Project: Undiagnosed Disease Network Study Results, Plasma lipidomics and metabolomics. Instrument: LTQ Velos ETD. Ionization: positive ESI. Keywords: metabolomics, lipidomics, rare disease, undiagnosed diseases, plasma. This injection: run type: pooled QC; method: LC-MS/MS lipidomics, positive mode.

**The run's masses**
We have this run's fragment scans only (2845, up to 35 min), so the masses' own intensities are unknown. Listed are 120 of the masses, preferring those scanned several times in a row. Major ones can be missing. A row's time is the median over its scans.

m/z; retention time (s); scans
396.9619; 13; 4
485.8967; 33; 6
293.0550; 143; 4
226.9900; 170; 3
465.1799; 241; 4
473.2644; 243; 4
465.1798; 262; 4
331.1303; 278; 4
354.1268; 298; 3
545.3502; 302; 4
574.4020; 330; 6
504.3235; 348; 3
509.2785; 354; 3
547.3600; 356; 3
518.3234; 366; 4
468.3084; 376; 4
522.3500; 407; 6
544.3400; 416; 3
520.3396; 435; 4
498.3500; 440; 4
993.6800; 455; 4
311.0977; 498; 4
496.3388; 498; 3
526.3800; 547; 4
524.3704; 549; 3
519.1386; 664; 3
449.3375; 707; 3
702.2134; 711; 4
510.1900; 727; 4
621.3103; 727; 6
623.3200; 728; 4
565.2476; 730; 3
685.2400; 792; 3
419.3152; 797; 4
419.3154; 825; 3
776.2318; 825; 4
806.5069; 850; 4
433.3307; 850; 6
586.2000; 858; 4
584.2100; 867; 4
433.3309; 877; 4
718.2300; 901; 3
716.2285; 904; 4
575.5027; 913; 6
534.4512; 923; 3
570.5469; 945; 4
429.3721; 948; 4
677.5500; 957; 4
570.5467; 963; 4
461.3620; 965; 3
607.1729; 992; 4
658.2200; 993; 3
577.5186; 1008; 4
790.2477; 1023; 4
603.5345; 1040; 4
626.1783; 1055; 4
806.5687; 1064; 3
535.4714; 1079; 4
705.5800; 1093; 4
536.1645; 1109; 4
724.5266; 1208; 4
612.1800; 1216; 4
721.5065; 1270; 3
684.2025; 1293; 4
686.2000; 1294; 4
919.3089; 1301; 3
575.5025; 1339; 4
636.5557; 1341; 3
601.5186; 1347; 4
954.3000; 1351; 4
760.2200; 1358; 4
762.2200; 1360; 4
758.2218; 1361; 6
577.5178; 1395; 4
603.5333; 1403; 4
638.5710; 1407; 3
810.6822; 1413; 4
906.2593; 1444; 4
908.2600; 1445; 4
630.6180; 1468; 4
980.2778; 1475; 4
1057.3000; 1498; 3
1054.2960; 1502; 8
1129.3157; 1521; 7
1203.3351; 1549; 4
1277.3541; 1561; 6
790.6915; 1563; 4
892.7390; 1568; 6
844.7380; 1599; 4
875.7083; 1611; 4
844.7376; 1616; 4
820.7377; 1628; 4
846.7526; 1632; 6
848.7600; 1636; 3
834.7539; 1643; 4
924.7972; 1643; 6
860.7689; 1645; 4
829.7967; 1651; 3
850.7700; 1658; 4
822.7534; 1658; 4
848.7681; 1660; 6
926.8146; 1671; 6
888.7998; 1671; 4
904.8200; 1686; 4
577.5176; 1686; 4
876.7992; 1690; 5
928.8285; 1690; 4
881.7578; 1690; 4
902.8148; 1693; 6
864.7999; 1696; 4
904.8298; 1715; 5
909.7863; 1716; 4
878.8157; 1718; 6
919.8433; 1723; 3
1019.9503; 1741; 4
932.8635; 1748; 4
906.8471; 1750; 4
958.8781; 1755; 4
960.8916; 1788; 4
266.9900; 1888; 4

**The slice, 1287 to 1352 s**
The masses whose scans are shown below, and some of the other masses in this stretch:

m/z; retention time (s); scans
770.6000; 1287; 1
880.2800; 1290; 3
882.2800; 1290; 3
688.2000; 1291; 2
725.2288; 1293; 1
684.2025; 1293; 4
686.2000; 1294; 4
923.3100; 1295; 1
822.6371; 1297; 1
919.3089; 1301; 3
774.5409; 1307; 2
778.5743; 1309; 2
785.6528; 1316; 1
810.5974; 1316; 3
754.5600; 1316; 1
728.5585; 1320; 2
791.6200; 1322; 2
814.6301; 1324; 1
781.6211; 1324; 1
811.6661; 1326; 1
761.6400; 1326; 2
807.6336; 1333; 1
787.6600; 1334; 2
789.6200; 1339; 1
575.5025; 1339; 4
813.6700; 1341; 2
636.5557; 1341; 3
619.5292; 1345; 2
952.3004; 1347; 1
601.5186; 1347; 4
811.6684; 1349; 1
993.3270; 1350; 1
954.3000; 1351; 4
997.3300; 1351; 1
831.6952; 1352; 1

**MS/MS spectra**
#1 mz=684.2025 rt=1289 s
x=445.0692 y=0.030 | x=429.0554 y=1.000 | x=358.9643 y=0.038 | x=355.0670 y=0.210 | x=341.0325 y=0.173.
Likely siloxane background ion. This scan alone may not settle the call. (p = 0.93)

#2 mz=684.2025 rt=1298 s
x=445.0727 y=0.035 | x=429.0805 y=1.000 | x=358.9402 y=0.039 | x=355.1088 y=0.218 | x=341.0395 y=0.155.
Likely siloxane background ion. This scan alone may not settle the call. (p = 0.93)

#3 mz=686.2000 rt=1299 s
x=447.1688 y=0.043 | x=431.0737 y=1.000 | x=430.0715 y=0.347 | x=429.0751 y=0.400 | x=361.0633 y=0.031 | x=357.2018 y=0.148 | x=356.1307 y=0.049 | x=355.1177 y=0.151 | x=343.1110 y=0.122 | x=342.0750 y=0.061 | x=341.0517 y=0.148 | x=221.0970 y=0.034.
Likely siloxane background ion. This scan alone may not settle the call. (p = 0.93)

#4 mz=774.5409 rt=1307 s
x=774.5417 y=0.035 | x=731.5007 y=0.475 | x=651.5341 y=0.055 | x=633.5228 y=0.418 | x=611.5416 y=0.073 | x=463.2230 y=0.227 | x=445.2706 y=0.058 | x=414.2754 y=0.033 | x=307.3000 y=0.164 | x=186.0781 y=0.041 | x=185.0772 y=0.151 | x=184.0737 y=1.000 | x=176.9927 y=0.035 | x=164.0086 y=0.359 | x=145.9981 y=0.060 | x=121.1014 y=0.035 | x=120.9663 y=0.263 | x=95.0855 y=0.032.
Best ion formula, uncertain: C43H78NNaO7P+. (p = 0.76). Class: Glycerophospholipids. This scan alone may not settle the call.
Peaks: 774.5417: C43H78NNaO7P+ (precursor); 731.5007: C41H73NaO7P+ loss of C2H5N; 611.5416: C41H71O3+ loss of C2H7NNaO4P; 463.2230: C23H37NaO6P+; 307.3000: C21H39O+; 164.0086: C2H8NNaO4P+; 145.9981: C2H6NNaO3P+

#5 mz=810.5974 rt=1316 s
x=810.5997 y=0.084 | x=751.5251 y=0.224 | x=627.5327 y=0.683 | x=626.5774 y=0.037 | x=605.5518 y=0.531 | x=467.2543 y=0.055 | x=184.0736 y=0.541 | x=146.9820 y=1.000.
Ion formula C44H86NNaO8P+; adduct and structure open. This scan alone may not settle the call. (p = 0.93).
Peaks: 810.5997: C44H86NNaO8P+ (precursor); 751.5251: C41H77NaO8P+ loss of C3H9N; 605.5518: C39H73O4+; 467.2543: C23H41NaO6P+; 146.9820: C2H5NaO4P+

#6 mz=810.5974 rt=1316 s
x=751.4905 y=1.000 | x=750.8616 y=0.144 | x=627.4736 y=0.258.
Best ion formula, uncertain: C44H86NNaO8P+. This scan alone may not settle the call. Some main peaks are unassigned, so the spectrum may be mixed.

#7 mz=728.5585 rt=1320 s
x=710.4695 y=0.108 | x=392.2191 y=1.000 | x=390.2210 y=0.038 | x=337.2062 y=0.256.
Likely formula C41H78NO7P ([M+H]+, ion C41H79NO7P+). (p = 0.93). Class: Glycerophospholipids. This scan alone may not settle the call.
Peaks: 392.2191: C18H35NO6P+

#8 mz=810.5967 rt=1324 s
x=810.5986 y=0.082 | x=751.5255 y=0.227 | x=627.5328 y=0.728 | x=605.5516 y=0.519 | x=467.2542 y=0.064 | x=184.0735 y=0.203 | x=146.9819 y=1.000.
Ion formula C44H86NNaO8P+; adduct and structure open. This scan alone may not settle the call. (p = 0.92).
Peaks: 810.5986: C44H86NNaO8P+ (precursor); 751.5255: C41H77NaO8P+ loss of C3H9N; 605.5516: C39H73O4+; 467.2542: C23H41NaO6P+; 146.9819: C2H5NaO4P+

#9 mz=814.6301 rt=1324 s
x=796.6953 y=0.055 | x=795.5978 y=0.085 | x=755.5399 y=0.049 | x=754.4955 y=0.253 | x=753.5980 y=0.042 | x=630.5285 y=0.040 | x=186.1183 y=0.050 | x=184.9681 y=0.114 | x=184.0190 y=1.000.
Best ion formula, uncertain: C46H89NO8P+. This scan alone may not settle the call. Some main peaks are unassigned, so the spectrum may be mixed.

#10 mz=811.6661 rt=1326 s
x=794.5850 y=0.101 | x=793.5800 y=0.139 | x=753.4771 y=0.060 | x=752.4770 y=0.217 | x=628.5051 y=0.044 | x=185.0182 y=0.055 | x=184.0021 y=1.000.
Best ion formula, uncertain: C47H92N2O6P+. This scan alone may not settle the call.

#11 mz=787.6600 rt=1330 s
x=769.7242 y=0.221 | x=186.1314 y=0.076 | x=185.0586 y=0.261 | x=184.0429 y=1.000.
Best ion formula, uncertain: C45H90N2O6P+. What was isolated is the M+2 isotope of that ion. (p = 0.60)

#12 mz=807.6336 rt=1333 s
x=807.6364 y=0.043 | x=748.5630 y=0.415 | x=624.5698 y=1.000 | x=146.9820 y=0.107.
A weak lead: SM 40:2;O2, C45H89N2O6P, [M+Na]+. (p = 0.51).
Peaks: 807.6364: C45H89N2NaO6P+ (precursor); 748.5630: C42H80NNaO6P+ loss of C3H9N; 146.9820: C2H5NaO4P+

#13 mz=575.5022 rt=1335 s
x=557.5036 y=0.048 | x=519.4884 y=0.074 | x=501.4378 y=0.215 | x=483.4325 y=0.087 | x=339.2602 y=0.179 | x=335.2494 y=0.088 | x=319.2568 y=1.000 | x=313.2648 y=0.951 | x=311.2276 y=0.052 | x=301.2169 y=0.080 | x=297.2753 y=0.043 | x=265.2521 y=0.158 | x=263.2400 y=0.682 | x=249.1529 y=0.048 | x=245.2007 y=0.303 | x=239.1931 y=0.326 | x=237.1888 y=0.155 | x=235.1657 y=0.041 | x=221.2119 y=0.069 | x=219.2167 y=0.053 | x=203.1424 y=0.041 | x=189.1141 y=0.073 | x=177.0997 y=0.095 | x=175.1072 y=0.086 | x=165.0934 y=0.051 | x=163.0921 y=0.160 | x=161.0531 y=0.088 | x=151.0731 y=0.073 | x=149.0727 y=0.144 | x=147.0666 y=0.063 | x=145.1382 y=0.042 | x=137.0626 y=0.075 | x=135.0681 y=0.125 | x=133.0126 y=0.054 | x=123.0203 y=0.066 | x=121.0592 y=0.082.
Ion formula C37H67O4+; adduct and structure open. This scan alone may not settle the call. Some main peaks are unassigned, so the spectrum may be mixed.

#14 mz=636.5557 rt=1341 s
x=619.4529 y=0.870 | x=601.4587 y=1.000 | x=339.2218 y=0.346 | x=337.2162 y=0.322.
Ion formula C39H74NO5+; adduct and structure open. This scan alone may not settle the call. Some main peaks are unassigned, so the spectrum may be mixed.

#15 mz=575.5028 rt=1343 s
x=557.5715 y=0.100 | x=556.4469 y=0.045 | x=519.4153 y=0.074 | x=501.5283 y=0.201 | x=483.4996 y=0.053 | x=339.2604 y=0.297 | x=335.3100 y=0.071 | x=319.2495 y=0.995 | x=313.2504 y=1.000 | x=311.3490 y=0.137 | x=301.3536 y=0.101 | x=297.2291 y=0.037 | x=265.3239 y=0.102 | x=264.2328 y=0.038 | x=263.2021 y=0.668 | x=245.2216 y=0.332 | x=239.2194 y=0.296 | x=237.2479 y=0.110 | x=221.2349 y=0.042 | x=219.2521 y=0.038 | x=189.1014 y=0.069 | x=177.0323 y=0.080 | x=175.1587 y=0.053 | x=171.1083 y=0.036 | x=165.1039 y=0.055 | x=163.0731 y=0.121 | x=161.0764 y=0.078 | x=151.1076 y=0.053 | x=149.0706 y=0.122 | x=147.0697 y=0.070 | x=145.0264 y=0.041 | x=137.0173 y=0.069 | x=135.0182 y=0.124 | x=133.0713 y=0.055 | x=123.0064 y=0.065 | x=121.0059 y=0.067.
Best ion formula, uncertain: C37H67O4+. This scan alone may not settle the call. Some main peaks are unassigned, so the spectrum may be mixed.

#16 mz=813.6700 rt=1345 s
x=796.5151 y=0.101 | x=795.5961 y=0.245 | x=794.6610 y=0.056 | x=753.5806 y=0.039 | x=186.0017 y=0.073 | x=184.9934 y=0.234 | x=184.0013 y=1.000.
A weak lead: SM 42:3;O2, C47H91N2O6P, [M+H]+. What was isolated is the M+2 isotope of that ion. (p = 0.51)

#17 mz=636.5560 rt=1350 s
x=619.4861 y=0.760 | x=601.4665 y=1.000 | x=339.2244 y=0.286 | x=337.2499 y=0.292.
Ion formula C39H74NO5+; adduct and structure open. This scan alone may not settle the call. Some main peaks are unassigned, so the spectrum may be mixed.

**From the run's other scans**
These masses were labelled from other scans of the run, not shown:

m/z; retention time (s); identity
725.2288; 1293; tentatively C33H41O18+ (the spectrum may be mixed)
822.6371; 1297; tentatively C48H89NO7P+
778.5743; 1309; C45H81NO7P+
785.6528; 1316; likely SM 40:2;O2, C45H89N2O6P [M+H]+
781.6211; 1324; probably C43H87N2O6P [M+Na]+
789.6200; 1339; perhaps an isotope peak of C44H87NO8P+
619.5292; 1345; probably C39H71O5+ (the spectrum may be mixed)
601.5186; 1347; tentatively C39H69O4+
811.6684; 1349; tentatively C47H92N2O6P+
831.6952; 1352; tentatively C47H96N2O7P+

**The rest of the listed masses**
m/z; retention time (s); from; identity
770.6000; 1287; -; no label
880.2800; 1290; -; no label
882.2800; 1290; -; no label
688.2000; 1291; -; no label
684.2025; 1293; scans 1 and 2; probably a siloxane background ion
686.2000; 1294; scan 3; probably a siloxane background ion
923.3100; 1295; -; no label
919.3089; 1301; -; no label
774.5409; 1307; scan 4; tentatively C43H78NNaO7P+
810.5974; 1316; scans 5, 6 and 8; probably C44H86NNaO8P+
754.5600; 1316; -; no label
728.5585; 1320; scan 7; probably C41H78NO7P [M+H]+
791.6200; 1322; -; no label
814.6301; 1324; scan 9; tentatively C46H89NO8P+ (the spectrum may be mixed)
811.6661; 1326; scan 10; tentatively C47H92N2O6P+
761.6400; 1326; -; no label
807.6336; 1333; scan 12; tentatively SM 40:2;O2, C45H89N2O6P [M+Na]+
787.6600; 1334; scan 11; perhaps an isotope peak of C45H90N2O6P+
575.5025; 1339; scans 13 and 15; probably C37H67O4+ (the spectrum may be mixed)
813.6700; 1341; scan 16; perhaps an isotope peak of C47H92N2O6P+
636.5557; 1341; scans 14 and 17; probably C39H74NO5+ (the spectrum may be mixed)
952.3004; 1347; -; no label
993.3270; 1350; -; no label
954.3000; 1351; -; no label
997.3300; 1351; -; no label